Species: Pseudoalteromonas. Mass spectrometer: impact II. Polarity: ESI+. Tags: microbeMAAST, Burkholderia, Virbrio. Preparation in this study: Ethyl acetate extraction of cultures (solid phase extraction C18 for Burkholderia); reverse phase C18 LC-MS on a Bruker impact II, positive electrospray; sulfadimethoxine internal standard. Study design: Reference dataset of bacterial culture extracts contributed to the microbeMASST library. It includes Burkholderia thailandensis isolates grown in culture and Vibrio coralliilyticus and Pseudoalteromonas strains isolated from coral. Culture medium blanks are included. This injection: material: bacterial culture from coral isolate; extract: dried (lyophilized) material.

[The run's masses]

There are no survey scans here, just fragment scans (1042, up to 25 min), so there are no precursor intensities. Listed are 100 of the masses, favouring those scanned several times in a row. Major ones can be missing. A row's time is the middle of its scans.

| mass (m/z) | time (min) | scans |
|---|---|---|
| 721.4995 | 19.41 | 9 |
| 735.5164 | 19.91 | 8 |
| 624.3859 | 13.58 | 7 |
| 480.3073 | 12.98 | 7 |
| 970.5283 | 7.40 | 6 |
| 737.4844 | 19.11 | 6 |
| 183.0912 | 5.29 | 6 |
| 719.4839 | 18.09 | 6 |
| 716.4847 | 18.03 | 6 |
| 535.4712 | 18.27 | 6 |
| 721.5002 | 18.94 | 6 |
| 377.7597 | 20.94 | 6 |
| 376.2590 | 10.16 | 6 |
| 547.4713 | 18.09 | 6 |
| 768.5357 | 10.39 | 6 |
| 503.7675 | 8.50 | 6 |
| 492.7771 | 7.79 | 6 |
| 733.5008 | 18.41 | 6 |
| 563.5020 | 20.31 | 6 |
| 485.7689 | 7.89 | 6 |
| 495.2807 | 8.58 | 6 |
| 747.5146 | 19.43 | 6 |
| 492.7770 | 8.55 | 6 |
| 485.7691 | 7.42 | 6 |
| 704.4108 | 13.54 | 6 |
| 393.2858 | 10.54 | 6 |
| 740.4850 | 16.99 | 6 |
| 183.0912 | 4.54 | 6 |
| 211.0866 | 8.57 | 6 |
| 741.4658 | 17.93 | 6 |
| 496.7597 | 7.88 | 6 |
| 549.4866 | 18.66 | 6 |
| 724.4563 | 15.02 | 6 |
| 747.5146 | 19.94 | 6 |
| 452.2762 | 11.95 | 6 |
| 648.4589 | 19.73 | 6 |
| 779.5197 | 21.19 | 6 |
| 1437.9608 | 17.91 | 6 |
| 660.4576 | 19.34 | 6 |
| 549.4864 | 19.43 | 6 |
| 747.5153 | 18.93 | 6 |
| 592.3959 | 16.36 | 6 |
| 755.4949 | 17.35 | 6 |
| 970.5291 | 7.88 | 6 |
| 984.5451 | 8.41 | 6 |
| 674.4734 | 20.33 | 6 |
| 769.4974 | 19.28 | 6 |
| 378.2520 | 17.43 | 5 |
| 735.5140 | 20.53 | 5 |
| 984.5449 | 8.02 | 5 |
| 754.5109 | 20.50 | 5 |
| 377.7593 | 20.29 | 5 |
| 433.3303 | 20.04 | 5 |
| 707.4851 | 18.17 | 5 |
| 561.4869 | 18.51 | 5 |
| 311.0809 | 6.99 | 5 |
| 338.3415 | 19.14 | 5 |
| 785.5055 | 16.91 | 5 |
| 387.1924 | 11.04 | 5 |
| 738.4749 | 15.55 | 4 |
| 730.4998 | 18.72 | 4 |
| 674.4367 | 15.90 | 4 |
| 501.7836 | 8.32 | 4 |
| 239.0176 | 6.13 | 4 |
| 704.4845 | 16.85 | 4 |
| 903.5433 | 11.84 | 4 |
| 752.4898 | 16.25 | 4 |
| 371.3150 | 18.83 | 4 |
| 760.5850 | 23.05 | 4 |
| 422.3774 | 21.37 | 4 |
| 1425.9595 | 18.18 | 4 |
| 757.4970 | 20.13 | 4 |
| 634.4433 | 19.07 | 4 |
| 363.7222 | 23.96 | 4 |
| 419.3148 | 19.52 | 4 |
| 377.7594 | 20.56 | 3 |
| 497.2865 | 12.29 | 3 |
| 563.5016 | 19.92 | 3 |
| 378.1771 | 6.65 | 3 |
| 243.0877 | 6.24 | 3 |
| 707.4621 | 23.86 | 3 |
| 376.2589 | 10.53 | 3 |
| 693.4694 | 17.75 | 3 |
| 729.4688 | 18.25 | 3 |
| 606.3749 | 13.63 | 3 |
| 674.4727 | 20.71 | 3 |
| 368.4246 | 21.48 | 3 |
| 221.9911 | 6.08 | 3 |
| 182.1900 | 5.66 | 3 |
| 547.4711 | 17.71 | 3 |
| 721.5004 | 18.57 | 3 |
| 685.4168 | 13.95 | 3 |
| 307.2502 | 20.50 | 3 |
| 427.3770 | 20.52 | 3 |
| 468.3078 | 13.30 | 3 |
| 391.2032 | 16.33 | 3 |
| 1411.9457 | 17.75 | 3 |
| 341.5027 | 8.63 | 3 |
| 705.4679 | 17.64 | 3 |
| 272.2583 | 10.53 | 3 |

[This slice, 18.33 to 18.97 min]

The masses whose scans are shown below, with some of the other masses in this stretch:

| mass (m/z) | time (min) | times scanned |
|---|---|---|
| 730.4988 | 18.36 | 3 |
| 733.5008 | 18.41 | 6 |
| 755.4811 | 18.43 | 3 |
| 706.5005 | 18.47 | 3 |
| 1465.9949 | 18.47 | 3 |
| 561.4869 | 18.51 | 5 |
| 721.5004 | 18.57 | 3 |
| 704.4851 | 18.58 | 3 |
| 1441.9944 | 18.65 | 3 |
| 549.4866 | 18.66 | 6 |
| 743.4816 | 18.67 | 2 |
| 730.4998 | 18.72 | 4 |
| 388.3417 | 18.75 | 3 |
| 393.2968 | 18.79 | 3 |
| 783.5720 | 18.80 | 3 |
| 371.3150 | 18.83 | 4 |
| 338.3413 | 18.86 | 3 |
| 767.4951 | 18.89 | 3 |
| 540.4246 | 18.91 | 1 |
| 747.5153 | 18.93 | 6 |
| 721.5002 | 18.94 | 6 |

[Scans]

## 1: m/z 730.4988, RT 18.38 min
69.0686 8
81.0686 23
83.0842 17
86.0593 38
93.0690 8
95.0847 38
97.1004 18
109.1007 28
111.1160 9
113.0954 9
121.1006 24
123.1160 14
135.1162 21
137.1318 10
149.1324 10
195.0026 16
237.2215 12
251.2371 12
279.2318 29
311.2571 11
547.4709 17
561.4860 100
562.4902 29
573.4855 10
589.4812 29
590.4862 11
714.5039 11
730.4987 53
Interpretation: Small ions: 149.1324 C11H17+, 137.1318 C10H17+, 135.1162 C10H15+, 123.1160 C9H15+, 111.1160 C8H15+, 109.1007 C8H13+, 97.1004 C7H13+, 95.0847 C7H11+, 93.0690 C7H9+, 86.0593 C4H8NO+. Tentative formulas, best first: C39H73NO9P+, score 0.47. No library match.

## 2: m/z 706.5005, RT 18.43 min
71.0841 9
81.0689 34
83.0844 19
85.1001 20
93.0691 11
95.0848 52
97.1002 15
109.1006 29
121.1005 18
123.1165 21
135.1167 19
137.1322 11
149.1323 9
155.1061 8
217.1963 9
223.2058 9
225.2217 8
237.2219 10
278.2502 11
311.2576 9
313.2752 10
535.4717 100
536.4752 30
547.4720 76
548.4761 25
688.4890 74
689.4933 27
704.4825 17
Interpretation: Neutral losses: H2O to 688.4890. Tentative formulas, best first: C37H73NO9P+, score 0.64; C44H68NO6+, score 0.28. If right, neutral C37H72NO9P, [M+H]+. If C37H73NO9P+: fragment formulas: 688.4890 C37H71NO8P+, 547.4720 C35H63O4+, 535.4717 C34H63O4+, 311.2576 C19H35O3+, 223.2058 C15H27O+, 155.1061 C9H15O2+, 149.1323 C11H17+, 137.1322 C10H17+, 135.1167 C10H15+, 123.1165 C9H15+, 109.1006 C8H13+, 97.1002 C7H13+, 95.0848 C7H11+, 93.0691 C7H9+, 85.1001 C6H13+, 83.0844 C6H11+, 81.0689 C6H9+. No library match.

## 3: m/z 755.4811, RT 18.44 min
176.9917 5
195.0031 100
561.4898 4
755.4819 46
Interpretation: Composition C39H73NaO10P+; not identified further. Another ion of the same compound would help confirm this.

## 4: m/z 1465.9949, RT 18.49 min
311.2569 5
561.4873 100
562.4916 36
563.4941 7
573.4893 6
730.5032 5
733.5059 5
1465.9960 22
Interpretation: Composition C78H147O20P2+; not identified further. Another ion of the same compound would help confirm this. Much of the strong signal is not assigned to this ion.

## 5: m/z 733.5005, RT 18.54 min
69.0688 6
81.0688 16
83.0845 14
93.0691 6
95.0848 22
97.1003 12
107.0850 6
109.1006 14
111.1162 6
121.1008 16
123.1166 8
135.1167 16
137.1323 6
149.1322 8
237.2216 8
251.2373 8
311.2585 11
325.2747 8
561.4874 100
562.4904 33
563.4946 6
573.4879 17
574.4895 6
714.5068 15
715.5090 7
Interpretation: Best ion formula, uncertain: C39H74O10P+.
Fragment ions:
- m/z 69.0688 C5H9+
- m/z 81.0688 C6H9+
- m/z 83.0845 C6H11+
- m/z 93.0691 C7H9+
- m/z 95.0848 C7H11+
- m/z 97.1003 C7H13+
- m/z 107.0850 C8H11+
- m/z 109.1006 C8H13+
- m/z 111.1162 C8H15+
- m/z 123.1166 C9H15+
- m/z 135.1167 C10H15+
- m/z 137.1323 C10H17+
- m/z 149.1322 C11H17+
- m/z 561.4874 C36H65O4+ (loss of C3H9O6P)
- m/z 573.4879 C37H65O4+

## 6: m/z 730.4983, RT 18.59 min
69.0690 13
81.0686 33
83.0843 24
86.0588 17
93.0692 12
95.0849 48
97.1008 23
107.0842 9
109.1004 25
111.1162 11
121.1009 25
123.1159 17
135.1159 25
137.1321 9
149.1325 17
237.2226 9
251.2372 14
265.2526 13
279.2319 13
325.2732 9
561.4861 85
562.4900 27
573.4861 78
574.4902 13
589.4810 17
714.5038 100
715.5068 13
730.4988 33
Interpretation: Small ions: 149.1325 C11H17+, 137.1321 C10H17+, 135.1159 C10H15+, 123.1159 C9H15+, 111.1162 C8H15+, 109.1004 C8H13+, 107.0842 C8H11+, 97.1008 C7H13+, 95.0849 C7H11+, 93.0692 C7H9+, 86.0588 C4H8NO+, 83.0843 C6H11+, 81.0686 C6H9+, 69.0690 C5H9+. Tentative formulas, best first: C39H73NO9P+, score 0.27. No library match.

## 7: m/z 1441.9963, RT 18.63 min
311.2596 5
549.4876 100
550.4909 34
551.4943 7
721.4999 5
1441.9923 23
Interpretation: Composition C76H147O20P2+; not identified further. Another ion of the same compound would help confirm this. Much of the strong signal is not assigned to this ion.

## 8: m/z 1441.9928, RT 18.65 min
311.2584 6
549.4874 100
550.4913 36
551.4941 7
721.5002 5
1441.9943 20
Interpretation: Composition C76H147O20P2+; not identified further. Another ion of the same compound would help confirm this. Much of the strong signal is not assigned to this ion.

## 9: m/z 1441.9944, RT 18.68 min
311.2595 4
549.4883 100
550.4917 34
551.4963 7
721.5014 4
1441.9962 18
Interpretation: Composition C76H147O20P2+; not identified further. Another ion of the same compound would help confirm this. Much of the strong signal is not assigned to this ion.

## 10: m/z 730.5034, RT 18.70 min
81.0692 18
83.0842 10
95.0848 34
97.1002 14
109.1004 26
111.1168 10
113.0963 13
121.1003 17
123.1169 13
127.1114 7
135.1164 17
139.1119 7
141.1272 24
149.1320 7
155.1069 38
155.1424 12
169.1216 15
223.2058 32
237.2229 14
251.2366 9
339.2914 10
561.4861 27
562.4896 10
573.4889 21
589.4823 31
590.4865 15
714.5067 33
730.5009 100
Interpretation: Best ion formula, uncertain: C39H73NO9P+.
Fragment ions:
- m/z 81.0692 C6H9+
- m/z 83.0842 C6H11+
- m/z 95.0848 C7H11+
- m/z 97.1002 C7H13+
- m/z 109.1004 C8H13+
- m/z 111.1168 C8H15+
- m/z 113.0963 C7H13O+
- m/z 123.1169 C9H15+
- m/z 127.1114 C8H15O+
- m/z 135.1164 C10H15+
- m/z 139.1119 C9H15O+
- m/z 141.1272 C9H17O+
- m/z 149.1320 C11H17+
- m/z 155.1069 C9H15O2+
- m/z 155.1424 C10H19O+
- m/z 169.1216 C10H17O2+
- m/z 223.2058 C15H27O+
- m/z 251.2366 C17H31O+
- m/z 339.2914 C24H37N+•
- m/z 561.4861 C36H65O4+ (loss of C3H8NO5P)
- m/z 589.4823 C37H65O5+ (loss of C2H8NO4P)
- m/z 730.5009 precursor

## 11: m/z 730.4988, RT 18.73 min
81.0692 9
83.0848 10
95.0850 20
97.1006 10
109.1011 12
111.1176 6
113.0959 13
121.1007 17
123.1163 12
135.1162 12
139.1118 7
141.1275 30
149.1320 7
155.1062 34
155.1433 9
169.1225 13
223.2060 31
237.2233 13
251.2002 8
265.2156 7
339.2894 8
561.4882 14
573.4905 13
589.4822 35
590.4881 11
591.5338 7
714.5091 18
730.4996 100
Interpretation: Tentatively the lipid PE 34:3;O (C39H72NO9P, [M+H]+).
Fragment ions:
- m/z 81.0692 C6H9+
- m/z 83.0848 C6H11+
- m/z 95.0850 C7H11+
- m/z 97.1006 C7H13+
- m/z 109.1011 C8H13+
- m/z 113.0959 C7H13O+
- m/z 123.1163 C9H15+
- m/z 135.1162 C10H15+
- m/z 139.1118 C9H15O+
- m/z 141.1275 C9H17O+
- m/z 149.1320 C11H17+
- m/z 155.1062 C9H15O2+
- m/z 155.1433 C10H19O+
- m/z 169.1225 C10H17O2+
- m/z 251.2002 C16H27O2+
- m/z 265.2156 C17H29O2+
- m/z 339.2894 C21H39O3+
- m/z 589.4822 C37H65O5+ (loss of C2H8NO4P)
- m/z 591.5338 C38H71O4+ (loss of CH2NO5P)
- m/z 730.4996 precursor

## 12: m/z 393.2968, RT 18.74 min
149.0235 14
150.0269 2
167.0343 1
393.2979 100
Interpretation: Ion C22H42NaO4+, likely [M+Na]+ of C22H42O4; structure open.

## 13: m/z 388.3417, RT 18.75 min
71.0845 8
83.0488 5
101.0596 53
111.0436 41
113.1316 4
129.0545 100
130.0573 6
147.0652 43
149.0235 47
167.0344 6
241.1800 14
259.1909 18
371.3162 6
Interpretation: Elutes with scan 12, and the two masses fit one molecule, C22H42O4, as [M+Na]+ there and [M+NH4]+ here. [M+NH4]+ of C22H42O4; best candidate, uncertain: Di(2-ethylhexyl) adipate, CCCCC(CC)COC(=O)CCCCC(=O)OCC(CC)CCCC. Class: Fatty Acyls.
Candidates for C22H42O4 [M+NH4]+, with the chance of each:
- 0.60 Di(2-ethylhexyl) adipate, CCCCC(CC)COC(=O)CCCCC(=O)OCC(CC)CCCC
- 0.16 Dioctyl adipate, CCCCCCCCOC(=O)CCCCC(=O)OCCCCCCCC
- 0.04 dioctan-2-yl hexanedioate, CCCCCCC(C)OC(=O)CCCCC(=O)OC(C)CCCCCC
- 0.20 none of these
Fragment ions:
- m/z 71.0845 C5H11+
- m/z 83.0488 C5H7O+
- m/z 101.0596 C5H9O2+
- m/z 111.0436 C6H7O2+
- m/z 113.1316 C8H17+
- m/z 129.0545 C6H9O3+
- m/z 147.0652 C6H11O4+

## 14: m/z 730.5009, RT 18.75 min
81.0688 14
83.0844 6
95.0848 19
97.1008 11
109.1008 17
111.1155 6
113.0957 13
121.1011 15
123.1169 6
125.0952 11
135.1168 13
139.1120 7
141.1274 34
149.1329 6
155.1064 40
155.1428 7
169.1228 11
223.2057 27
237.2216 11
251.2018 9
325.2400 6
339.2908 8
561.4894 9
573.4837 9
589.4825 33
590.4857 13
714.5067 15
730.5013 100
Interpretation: Tentatively the lipid PE 34:3;O (C39H72NO9P, [M+H]+).
Fragment ions:
- m/z 81.0688 C6H9+
- m/z 83.0844 C6H11+
- m/z 95.0848 C7H11+
- m/z 97.1008 C7H13+
- m/z 109.1008 C8H13+
- m/z 111.1155 C8H15+
- m/z 113.0957 C7H13O+
- m/z 123.1169 C9H15+
- m/z 125.0952 C8H13O+
- m/z 135.1168 C10H15+
- m/z 139.1120 C9H15O+
- m/z 141.1274 C9H17O+
- m/z 155.1064 C9H15O2+
- m/z 155.1428 C10H19O+
- m/z 223.2057 C15H27O+
- m/z 325.2400 C22H31NO+•
- m/z 339.2908 C24H37N+•
- m/z 573.4837 C37H65O4+ (loss of C2H8NO5P)
- m/z 589.4825 C37H65O5+ (loss of C2H8NO4P)
- m/z 730.5013 precursor

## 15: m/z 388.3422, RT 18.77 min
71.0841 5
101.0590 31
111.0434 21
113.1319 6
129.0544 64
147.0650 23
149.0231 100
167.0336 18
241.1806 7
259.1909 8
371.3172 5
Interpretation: Elutes with scan 12, and the two masses fit one molecule, C22H42O4, as [M+Na]+ there and [M+NH4]+ here. That would make the ion C22H46NO4+.
Fragment ions:
- m/z 101.0590 C5H9O2+
- m/z 111.0434 C6H7O2+
- m/z 113.1319 C8H17+
- m/z 129.0544 C6H9O3+
- m/z 147.0650 C6H11O4+

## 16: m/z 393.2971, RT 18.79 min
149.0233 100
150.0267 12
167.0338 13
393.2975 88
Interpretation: Elutes with scan 13, and together they fit one molecule, C22H42O4, as [M+NH4]+ there and [M+Na]+ here. The ion is then C22H42NaO4+.

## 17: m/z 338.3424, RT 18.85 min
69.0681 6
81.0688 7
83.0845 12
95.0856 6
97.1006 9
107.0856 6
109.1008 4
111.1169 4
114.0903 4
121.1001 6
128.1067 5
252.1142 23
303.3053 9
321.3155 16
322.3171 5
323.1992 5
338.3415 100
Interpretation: Composition C22H44NO+; not identified further.

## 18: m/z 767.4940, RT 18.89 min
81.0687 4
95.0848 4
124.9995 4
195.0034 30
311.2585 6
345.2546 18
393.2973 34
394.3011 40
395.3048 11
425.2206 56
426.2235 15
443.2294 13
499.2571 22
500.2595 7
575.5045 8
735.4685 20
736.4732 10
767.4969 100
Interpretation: Neutral losses: CH4O to 735.4685. Small ions: 95.0848 C7H11+, 81.0687 C6H9+. No formula scored well. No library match.

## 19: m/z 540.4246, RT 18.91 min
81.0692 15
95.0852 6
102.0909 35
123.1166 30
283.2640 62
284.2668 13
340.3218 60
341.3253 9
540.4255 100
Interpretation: Small ions: 123.1166 C9H15+, 102.0909 C5H12NO+, 95.0852 C7H11+, 81.0692 C6H9+. No formula scored well. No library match.

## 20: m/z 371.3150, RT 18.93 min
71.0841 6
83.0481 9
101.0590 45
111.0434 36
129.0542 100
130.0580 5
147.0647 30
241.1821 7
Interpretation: Appears at about the same time as scan 13, and together they fit one molecule, C22H42O4, as [M+NH4]+ there and [M+H]+ here. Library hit: Di(2-ethylhexyl) adipate; C22H42O4; [M+H]+; CCCCC(CC)COC(=O)CCCCC(=O)OCC(CC)CCCC.
Fragment ions:
- m/z 83.0481 C5H7O+
- m/z 101.0590 C5H9O2+
- m/z 111.0434 C6H7O2+
- m/z 129.0542 C6H9O3+
- m/z 147.0647 C6H11O4+

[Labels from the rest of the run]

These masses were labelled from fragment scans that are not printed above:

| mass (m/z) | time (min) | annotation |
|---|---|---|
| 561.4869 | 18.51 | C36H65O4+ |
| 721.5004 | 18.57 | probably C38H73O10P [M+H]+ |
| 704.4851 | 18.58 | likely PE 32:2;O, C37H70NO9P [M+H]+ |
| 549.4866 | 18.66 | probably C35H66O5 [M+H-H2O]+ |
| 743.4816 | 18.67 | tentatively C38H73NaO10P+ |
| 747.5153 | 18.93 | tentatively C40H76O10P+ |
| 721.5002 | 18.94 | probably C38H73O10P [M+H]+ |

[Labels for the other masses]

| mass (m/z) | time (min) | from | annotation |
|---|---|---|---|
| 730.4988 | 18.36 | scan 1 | unknown |
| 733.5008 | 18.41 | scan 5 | tentatively C39H74O10P+ |
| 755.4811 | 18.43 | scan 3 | probably C39H73NaO10P+ |
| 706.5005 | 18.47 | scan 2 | unknown |
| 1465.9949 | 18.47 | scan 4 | probably C78H147O20P2+ (the spectrum may be mixed) |
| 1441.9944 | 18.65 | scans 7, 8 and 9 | probably C76H147O20P2+ (the spectrum may be mixed) |
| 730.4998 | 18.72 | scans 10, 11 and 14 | tentatively PE 34:3;O, C39H72NO9P [M+H]+ |
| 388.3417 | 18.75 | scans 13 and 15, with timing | probably [M+NH4]+ of the molecule that gives 371.3150 (putatively Di(2-ethylhexyl) adipate), usually a lab contaminant |
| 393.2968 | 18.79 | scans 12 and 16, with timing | probably [M+Na]+ of the molecule that gives 371.3150 (putatively Di(2-ethylhexyl) adipate), usually a lab contaminant |
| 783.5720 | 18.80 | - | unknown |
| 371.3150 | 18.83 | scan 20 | putatively Di(2-ethylhexyl) adipate, C22H42O4 [M+H]+, usually a lab contaminant |
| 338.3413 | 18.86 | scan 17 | probably C22H44NO+ |
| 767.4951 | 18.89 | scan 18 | unknown |
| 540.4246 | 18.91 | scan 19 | unknown |

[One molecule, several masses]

- At 18.83 min, 3 masses probably come from one molecule, putatively Di(2-ethylhexyl) adipate (C22H42O4), usually a lab contaminant: 371.3150 [M+H]+, 393.2968 [M+Na]+ and 388.3417 [M+NH4]+.